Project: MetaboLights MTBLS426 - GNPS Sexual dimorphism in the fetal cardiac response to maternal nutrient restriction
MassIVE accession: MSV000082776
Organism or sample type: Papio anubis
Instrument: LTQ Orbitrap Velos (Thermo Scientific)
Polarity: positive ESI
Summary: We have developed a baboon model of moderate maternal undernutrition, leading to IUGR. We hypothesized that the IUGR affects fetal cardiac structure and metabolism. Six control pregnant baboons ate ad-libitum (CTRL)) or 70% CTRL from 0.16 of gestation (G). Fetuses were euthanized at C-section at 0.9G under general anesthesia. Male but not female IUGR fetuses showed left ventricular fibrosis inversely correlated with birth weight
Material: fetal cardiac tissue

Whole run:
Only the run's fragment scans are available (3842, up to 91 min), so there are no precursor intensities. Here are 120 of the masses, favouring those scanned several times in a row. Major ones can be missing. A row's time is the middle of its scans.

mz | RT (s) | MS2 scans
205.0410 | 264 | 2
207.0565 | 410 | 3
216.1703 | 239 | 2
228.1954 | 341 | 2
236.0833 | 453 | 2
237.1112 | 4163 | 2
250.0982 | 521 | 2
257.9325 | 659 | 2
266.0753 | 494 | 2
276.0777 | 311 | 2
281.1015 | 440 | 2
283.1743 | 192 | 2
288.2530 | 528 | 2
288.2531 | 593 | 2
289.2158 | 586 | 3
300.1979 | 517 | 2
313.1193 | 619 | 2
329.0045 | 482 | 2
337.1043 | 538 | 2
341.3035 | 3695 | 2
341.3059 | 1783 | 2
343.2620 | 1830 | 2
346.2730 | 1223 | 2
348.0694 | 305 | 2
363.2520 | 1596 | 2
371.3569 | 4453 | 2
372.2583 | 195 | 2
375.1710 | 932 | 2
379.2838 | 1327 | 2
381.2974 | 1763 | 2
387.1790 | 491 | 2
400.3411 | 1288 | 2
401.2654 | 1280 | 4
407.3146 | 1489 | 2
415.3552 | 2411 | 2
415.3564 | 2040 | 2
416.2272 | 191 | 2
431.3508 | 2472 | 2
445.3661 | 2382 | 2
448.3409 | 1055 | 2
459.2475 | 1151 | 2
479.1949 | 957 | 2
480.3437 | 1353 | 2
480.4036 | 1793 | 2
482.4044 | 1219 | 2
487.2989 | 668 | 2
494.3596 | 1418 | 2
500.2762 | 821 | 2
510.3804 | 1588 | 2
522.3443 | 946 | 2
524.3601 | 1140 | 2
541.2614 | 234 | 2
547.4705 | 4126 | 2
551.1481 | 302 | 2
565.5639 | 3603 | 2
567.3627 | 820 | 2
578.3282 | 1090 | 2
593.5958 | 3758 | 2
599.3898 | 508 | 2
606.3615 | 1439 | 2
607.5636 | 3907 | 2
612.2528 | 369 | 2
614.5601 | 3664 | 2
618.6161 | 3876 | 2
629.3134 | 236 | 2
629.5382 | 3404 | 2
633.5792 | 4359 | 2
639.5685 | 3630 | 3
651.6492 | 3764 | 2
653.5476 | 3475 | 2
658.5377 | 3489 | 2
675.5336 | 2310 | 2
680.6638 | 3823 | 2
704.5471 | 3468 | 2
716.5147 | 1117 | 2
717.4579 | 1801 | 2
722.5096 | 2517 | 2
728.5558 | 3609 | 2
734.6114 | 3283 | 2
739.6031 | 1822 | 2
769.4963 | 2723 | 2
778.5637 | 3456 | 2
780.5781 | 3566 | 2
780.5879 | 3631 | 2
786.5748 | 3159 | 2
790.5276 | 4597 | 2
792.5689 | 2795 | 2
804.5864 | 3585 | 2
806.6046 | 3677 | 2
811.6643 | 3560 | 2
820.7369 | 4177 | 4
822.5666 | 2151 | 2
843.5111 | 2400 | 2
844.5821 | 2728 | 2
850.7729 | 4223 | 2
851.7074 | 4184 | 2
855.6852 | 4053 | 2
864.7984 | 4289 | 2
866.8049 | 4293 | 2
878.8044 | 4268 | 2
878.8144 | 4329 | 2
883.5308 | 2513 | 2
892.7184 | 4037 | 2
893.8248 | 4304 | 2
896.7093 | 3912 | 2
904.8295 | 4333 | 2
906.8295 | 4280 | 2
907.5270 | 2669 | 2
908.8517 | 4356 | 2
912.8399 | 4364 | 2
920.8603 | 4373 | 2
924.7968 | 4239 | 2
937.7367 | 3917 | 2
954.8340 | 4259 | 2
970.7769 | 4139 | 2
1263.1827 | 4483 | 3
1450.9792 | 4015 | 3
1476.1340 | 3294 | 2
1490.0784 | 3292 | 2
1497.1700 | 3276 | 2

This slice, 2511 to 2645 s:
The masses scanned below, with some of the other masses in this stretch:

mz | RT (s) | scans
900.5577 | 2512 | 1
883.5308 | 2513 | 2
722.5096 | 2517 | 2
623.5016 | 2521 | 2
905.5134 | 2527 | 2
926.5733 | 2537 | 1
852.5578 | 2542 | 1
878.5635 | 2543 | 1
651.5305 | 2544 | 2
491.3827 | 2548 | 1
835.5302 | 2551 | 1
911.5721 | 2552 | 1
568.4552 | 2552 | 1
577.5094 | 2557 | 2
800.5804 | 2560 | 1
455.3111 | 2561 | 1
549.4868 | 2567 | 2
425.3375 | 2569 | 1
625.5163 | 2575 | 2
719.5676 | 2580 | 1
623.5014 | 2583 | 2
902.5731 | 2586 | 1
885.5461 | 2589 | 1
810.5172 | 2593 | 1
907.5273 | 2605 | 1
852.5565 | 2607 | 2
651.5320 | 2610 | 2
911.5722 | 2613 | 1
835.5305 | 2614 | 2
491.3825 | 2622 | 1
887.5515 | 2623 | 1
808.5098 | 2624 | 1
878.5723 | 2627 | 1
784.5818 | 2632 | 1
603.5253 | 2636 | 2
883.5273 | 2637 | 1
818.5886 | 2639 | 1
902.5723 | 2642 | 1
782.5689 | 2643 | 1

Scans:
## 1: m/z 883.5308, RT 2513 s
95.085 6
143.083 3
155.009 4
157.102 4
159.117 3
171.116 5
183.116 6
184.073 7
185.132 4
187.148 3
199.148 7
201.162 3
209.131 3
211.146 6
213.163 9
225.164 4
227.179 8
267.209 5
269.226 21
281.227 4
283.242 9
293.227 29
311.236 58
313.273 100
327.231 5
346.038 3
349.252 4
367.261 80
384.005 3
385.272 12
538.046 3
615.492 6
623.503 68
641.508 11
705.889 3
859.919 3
Lipid PI 38:6 (C47H79O13P, [M+H]+); chains and positions are not fixed.
Peak formulas, by exact mass: 95.085 C7H11+ | 171.116 C13H15+ | 183.116 C14H15+ | 185.132 C14H17+ | 199.148 C15H19+ | 211.146 C9H24O3P+ | 213.163 C16H21+ | 227.179 C17H23+ | 269.226 C20H29+ | 283.242 C21H31+ | 293.227 C22H29+ | 311.236 C22H31O+ | 313.273 C19H37O3+ | 327.231 C22H31O2+ | 615.492 C39H68O3P+

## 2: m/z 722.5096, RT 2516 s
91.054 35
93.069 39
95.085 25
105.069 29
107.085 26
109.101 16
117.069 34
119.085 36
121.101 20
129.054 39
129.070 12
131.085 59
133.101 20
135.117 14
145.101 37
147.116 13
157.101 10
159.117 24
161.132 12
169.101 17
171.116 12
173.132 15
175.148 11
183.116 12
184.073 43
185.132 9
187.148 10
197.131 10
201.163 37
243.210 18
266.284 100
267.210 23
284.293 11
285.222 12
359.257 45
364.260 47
The ion is C41H73NO7P+. Likely class: Glycerophospholipids.
Peak formulas, by exact mass: 91.054 C7H7+ | 93.069 C7H9+ | 95.085 C7H11+ | 105.069 C8H9+ | 107.085 C8H11+ | 109.101 C8H13+ | 117.069 C9H9+ | 119.085 C9H11+ | 121.101 C9H13+ | 129.054 C6H9O3+ | 129.070 C10H9+ | 131.085 C10H11+ | 133.101 C10H13+ | 135.117 C10H15+ | 145.101 C11H13+ | 147.116 C11H15+ | 157.101 C12H13+ | 159.117 C12H15+ | 161.132 C12H17+ | 169.101 C13H13+ | 171.116 C13H15+ | 173.132 C13H17+ | 175.148 C13H19+ | 183.116 C14H15+ | 184.073 C5H15NO4P+ | 185.132 C14H17+ | 187.148 C14H19+ | 197.131 C15H17+ | 201.163 C15H21+ | 243.210 C18H27+ | 266.284 C18H36N+ | 267.210 C20H27+ | 284.293 C18H38NO+ | 285.222 C20H29O+ | 359.257 C23H35O3+ | 364.260 C18H39NO4P+

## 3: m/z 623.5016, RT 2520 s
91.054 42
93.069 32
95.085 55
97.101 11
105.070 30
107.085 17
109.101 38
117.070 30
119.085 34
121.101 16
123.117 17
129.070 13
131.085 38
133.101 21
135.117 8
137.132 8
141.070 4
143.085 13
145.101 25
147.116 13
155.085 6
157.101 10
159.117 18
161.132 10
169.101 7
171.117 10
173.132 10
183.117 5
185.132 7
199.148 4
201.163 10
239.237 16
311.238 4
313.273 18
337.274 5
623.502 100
Likely formula C41H68O5 ([M+H-H2O]+, ion C41H67O4+). Likely class: Glycerolipids.
Peak formulas, by exact mass: 91.054 C7H7+ | 93.069 C7H9+ | 95.085 C7H11+ | 97.101 C7H13+ | 105.070 C8H9+ | 107.085 C8H11+ | 109.101 C8H13+ | 117.070 C9H9+ | 119.085 C9H11+ | 121.101 C9H13+ | 123.117 C9H15+ | 129.070 C10H9+ | 131.085 C10H11+ | 133.101 C10H13+ | 135.117 C10H15+ | 137.132 C10H17+ | 141.070 C11H9+ | 143.085 C11H11+ | 145.101 C11H13+ | 147.116 C11H15+ | 155.085 C12H11+ | 157.101 C12H13+ | 159.117 C12H15+ | 161.132 C12H17+ | 169.101 C13H13+ | 171.117 C13H15+ | 173.132 C13H17+ | 183.117 C14H15+ | 185.132 C14H17+ | 199.148 C15H19+ | 201.163 C15H21+ | 239.237 C16H31O+ | 313.273 C19H37O3+ | 337.274 C21H37O3+ | 623.502 C41H67O4+ (precursor)

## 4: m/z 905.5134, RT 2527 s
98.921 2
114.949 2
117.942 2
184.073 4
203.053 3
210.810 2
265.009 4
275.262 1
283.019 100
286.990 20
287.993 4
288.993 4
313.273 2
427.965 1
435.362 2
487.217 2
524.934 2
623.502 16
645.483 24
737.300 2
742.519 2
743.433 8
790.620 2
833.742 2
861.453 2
Lipid PI 38:6 (C47H79O13P, [M+Na]+); chains and positions are not fixed.
Peak formulas, by exact mass: 265.009 C6H11NaO8P+ | 283.019 C6H13NaO9P+

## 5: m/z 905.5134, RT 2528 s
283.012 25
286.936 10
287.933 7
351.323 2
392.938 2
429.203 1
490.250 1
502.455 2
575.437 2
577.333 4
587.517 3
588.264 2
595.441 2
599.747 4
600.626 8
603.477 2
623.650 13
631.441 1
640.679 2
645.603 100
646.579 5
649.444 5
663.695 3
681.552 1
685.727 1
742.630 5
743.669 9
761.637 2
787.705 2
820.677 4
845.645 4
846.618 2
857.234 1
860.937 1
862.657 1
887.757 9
Ion formula probably C47H79NaO13P+.

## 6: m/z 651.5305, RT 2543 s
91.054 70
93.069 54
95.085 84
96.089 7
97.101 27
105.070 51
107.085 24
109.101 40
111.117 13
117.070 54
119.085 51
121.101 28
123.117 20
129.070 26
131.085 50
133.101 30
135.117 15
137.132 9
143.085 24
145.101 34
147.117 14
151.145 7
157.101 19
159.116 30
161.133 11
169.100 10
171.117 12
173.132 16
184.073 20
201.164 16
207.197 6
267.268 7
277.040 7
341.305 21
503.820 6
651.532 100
Likely formula C43H72O5 ([M+H-H2O]+, ion C43H71O4+). Likely class: Glycerolipids.
Peak formulas, by exact mass: 91.054 C7H7+ | 93.069 C7H9+ | 95.085 C7H11+ | 97.101 C7H13+ | 105.070 C8H9+ | 107.085 C8H11+ | 109.101 C8H13+ | 111.117 C8H15+ | 117.070 C9H9+ | 119.085 C9H11+ | 121.101 C9H13+ | 123.117 C9H15+ | 129.070 C10H9+ | 131.085 C10H11+ | 133.101 C10H13+ | 135.117 C10H15+ | 137.132 C10H17+ | 143.085 C11H11+ | 145.101 C11H13+ | 147.117 C11H15+ | 157.101 C12H13+ | 159.116 C12H15+ | 161.133 C12H17+ | 169.100 C13H13+ | 171.117 C13H15+ | 173.132 C13H17+ | 201.164 C15H21+ | 267.268 C18H35O+ | 341.305 C21H41O3+ | 651.532 C43H71O4+ (precursor)

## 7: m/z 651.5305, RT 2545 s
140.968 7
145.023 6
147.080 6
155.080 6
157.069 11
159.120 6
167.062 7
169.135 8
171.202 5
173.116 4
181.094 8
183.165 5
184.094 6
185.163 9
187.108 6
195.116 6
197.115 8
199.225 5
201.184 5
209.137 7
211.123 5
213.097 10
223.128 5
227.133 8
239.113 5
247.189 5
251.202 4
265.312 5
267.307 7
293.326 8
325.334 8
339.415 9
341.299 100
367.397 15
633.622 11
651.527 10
The ion is C43H71O4+. A better scan would help confirm this. Much of the strong signal is not assigned to this ion.

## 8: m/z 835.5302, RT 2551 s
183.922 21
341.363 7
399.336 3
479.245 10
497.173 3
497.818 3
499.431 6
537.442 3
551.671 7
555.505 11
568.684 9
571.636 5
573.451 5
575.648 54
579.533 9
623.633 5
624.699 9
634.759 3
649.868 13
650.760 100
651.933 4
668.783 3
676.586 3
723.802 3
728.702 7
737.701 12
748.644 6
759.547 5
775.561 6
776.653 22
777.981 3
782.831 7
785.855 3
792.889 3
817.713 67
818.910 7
Ion formula probably C48H76NaO10+. Much of the strong signal is not assigned to this ion.

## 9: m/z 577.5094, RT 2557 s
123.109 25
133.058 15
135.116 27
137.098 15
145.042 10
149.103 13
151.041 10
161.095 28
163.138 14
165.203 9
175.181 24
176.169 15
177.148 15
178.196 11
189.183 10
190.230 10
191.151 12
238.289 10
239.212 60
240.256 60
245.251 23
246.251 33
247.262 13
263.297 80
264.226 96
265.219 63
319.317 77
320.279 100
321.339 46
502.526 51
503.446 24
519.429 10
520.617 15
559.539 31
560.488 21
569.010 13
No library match. Formula: undetermined. Low-mass fragments fit 135.116 C10H15+.

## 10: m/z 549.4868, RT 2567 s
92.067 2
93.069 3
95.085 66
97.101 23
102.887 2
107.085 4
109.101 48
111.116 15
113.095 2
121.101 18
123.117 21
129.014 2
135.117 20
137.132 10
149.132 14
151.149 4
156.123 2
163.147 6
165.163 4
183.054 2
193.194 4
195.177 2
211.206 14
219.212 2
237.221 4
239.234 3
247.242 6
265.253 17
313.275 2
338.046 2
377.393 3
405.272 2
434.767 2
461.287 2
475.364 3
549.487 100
The ion is C35H65O4+. Likely class: Glycerolipids.
Peak formulas, by exact mass: 93.069 C7H9+ | 95.085 C7H11+ | 97.101 C7H13+ | 107.085 C8H11+ | 109.101 C8H13+ | 111.116 C8H15+ | 121.101 C9H13+ | 123.117 C9H15+ | 135.117 C10H15+ | 137.132 C10H17+ | 149.132 C11H17+ | 151.149 C11H19+ | 163.147 C12H19+ | 165.163 C12H21+ | 193.194 C14H25+ | 211.206 C14H27O+ | 237.221 C16H29O+ | 247.242 C18H31+ | 265.253 C18H33O+ | 549.487 C35H65O4+ (precursor)

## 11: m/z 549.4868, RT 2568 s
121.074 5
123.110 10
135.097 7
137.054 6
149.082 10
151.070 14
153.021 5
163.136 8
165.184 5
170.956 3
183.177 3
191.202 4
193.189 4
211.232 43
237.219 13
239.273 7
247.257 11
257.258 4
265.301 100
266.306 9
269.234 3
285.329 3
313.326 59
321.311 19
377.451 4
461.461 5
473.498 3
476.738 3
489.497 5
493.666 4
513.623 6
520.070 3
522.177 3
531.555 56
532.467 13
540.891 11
The ion is C35H65O4+. A better scan would help confirm this. Much of the strong signal is not assigned to this ion.

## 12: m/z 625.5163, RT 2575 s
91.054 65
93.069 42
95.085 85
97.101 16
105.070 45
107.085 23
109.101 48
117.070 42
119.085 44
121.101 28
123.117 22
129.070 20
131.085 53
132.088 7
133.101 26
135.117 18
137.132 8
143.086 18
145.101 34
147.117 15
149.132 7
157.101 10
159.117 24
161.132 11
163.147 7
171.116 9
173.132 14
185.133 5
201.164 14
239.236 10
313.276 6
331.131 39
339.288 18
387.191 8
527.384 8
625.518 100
Likely formula C41H70O5 ([M+H-H2O]+, ion C41H69O4+). Likely class: Glycerolipids.
Peak formulas, by exact mass: 91.054 C7H7+ | 93.069 C7H9+ | 95.085 C7H11+ | 97.101 C7H13+ | 105.070 C8H9+ | 107.085 C8H11+ | 109.101 C8H13+ | 117.070 C9H9+ | 119.085 C9H11+ | 121.101 C9H13+ | 123.117 C9H15+ | 129.070 C10H9+ | 131.085 C10H11+ | 133.101 C10H13+ | 135.117 C10H15+ | 137.132 C10H17+ | 143.086 C11H11+ | 145.101 C11H13+ | 147.117 C11H15+ | 149.132 C11H17+ | 157.101 C12H13+ | 159.117 C12H15+ | 161.132 C12H17+ | 163.147 C12H19+ | 171.116 C13H15+ | 173.132 C13H17+ | 185.133 C14H17+ | 201.164 C15H21+ | 239.236 C16H31O+ | 339.288 C21H39O3+ | 625.518 C41H69O4+ (precursor)

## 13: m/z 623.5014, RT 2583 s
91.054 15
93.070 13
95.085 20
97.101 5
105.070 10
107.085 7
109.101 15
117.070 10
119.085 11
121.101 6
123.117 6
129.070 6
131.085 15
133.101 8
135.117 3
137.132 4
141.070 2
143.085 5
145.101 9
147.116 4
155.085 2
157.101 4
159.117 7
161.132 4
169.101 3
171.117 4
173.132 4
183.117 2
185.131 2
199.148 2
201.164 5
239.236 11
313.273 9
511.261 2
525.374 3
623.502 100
Likely formula C41H68O5 ([M+H-H2O]+, ion C41H67O4+). Likely class: Glycerolipids.
Peak formulas, by exact mass: 91.054 C7H7+ | 93.070 C7H9+ | 95.085 C7H11+ | 97.101 C7H13+ | 105.070 C8H9+ | 107.085 C8H11+ | 109.101 C8H13+ | 117.070 C9H9+ | 119.085 C9H11+ | 121.101 C9H13+ | 123.117 C9H15+ | 129.070 C10H9+ | 131.085 C10H11+ | 133.101 C10H13+ | 135.117 C10H15+ | 137.132 C10H17+ | 141.070 C11H9+ | 143.085 C11H11+ | 145.101 C11H13+ | 147.116 C11H15+ | 155.085 C12H11+ | 157.101 C12H13+ | 159.117 C12H15+ | 161.132 C12H17+ | 169.101 C13H13+ | 171.117 C13H15+ | 173.132 C13H17+ | 183.117 C14H15+ | 185.131 C14H17+ | 199.148 C15H19+ | 201.164 C15H21+ | 239.236 C16H31O+ | 313.273 C19H37O3+ | 623.502 C41H67O4+ (precursor)

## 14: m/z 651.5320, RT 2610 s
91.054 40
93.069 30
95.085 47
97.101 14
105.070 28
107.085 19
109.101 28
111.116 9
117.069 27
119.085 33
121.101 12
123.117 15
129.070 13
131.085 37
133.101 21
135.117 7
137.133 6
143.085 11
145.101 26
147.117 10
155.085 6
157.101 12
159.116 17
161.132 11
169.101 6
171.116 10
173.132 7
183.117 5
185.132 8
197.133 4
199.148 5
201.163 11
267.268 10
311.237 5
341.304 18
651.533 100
Likely formula C43H72O5 ([M+H-H2O]+, ion C43H71O4+). Likely class: Glycerolipids.
Peak formulas, by exact mass: 91.054 C7H7+ | 93.069 C7H9+ | 95.085 C7H11+ | 97.101 C7H13+ | 105.070 C8H9+ | 107.085 C8H11+ | 109.101 C8H13+ | 111.116 C8H15+ | 117.069 C9H9+ | 119.085 C9H11+ | 121.101 C9H13+ | 123.117 C9H15+ | 129.070 C10H9+ | 131.085 C10H11+ | 133.101 C10H13+ | 135.117 C10H15+ | 137.133 C10H17+ | 143.085 C11H11+ | 145.101 C11H13+ | 147.117 C11H15+ | 155.085 C12H11+ | 157.101 C12H13+ | 159.116 C12H15+ | 161.132 C12H17+ | 169.101 C13H13+ | 171.116 C13H15+ | 173.132 C13H17+ | 183.117 C14H15+ | 185.132 C14H17+ | 197.133 C15H17+ | 199.148 C15H19+ | 201.163 C15H21+ | 267.268 C18H35O+ | 311.237 C22H31O+ | 341.304 C21H41O3+ | 651.533 C43H71O4+ (precursor)

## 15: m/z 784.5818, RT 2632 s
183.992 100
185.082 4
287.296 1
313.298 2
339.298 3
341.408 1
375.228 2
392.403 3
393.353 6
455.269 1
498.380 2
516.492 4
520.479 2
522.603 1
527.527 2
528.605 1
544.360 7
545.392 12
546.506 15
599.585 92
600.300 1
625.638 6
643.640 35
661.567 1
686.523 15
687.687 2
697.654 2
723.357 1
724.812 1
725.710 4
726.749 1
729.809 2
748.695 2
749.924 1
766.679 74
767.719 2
Tentatively the lipid PC 36:3 (C44H82NO8P, [M+H]+).
Peak formulas, by exact mass: 183.992 C7H5O4P+• | 546.506 C32H68NO5+

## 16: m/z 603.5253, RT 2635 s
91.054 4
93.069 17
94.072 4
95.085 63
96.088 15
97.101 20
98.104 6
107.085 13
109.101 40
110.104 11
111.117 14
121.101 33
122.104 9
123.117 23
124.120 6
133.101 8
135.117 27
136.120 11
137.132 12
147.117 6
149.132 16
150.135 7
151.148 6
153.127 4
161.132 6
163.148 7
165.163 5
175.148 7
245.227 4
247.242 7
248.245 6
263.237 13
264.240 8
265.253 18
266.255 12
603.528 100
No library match. Candidate ion formulas, none certain: C39H72O2P+ 0.50; C38H71N2OS+ 0.47. Low-mass fragments fit 165.163 C12H21+, 163.148 C12H19+, 161.132 C12H17+, 151.148 C11H19+, 149.132 C11H17+, 147.117 C11H15+, 137.132 C10H17+, 135.117 C10H15+, 133.101 C10H13+, 123.117 C9H15+, 121.101 C9H13+, 111.117 C8H15+, 109.101 C8H13+, 107.085 C8H11+, 97.101 C7H13+, 95.085 C7H11+, 93.069 C7H9+, 91.054 C7H7+.

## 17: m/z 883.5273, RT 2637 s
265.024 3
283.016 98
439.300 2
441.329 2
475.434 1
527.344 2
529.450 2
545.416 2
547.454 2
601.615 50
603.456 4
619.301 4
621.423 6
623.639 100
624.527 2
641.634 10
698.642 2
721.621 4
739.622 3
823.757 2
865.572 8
Ion formula probably C45H81NaO13P+. Much of the strong signal is not assigned to this ion.

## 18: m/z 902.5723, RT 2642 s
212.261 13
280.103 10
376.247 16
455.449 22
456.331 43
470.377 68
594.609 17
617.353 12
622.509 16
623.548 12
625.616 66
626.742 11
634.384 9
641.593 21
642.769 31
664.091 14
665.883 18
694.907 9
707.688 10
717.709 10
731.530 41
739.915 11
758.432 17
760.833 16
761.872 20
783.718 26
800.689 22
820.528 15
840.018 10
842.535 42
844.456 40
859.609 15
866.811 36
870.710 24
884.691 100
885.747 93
Ion formula probably C47H85NO13P+.

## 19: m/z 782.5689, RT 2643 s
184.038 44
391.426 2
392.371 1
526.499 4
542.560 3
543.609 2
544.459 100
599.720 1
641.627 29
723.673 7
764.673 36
Ion formula probably C44H81NO8P+.

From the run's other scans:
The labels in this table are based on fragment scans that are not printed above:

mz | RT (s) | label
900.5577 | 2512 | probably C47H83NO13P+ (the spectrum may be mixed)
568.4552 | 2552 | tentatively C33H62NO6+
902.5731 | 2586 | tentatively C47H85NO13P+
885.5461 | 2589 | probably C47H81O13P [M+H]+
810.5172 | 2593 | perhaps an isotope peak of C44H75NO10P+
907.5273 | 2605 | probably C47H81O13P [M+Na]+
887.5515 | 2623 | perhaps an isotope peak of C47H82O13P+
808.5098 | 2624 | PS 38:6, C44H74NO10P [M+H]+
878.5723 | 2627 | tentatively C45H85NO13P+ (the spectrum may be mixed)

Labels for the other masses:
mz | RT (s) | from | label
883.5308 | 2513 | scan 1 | PI 38:6, C47H79O13P [M+H]+
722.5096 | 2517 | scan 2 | C41H73NO7P+
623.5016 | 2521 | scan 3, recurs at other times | probably C41H68O5 [M+H-H2O]+ (perhaps background, or a peak's tail)
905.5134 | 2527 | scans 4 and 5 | PI 38:6, C47H79O13P [M+Na]+
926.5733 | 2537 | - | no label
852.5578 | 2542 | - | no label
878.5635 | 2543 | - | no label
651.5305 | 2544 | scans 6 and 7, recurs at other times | probably C43H72O5 [M+H-H2O]+ (perhaps background, or a peak's tail)
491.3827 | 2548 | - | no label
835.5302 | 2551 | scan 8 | tentatively C48H76NaO10+ (the spectrum may be mixed)
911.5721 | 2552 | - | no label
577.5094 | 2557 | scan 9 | no label
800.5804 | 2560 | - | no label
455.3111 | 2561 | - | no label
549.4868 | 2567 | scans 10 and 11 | C35H65O4+
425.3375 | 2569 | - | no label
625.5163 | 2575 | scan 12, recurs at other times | probably C41H70O5 [M+H-H2O]+ (perhaps background, or a peak's tail)
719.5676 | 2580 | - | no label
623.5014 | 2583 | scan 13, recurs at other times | probably C41H68O5 [M+H-H2O]+ (perhaps background, or a peak's tail)
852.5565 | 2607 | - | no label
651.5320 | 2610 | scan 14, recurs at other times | probably C43H72O5 [M+H-H2O]+ (perhaps background, or a peak's tail)
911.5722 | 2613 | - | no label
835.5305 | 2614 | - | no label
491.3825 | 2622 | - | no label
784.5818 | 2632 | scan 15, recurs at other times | tentatively PC 36:3, C44H82NO8P [M+H]+ (perhaps background, or a peak's tail)
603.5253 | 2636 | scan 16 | no label
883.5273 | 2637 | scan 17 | tentatively C45H81NaO13P+ (the spectrum may be mixed)
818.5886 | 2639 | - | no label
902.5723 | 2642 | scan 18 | tentatively C47H85NO13P+
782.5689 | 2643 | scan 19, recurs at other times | tentatively C44H81NO8P+ (perhaps background, or a peak's tail)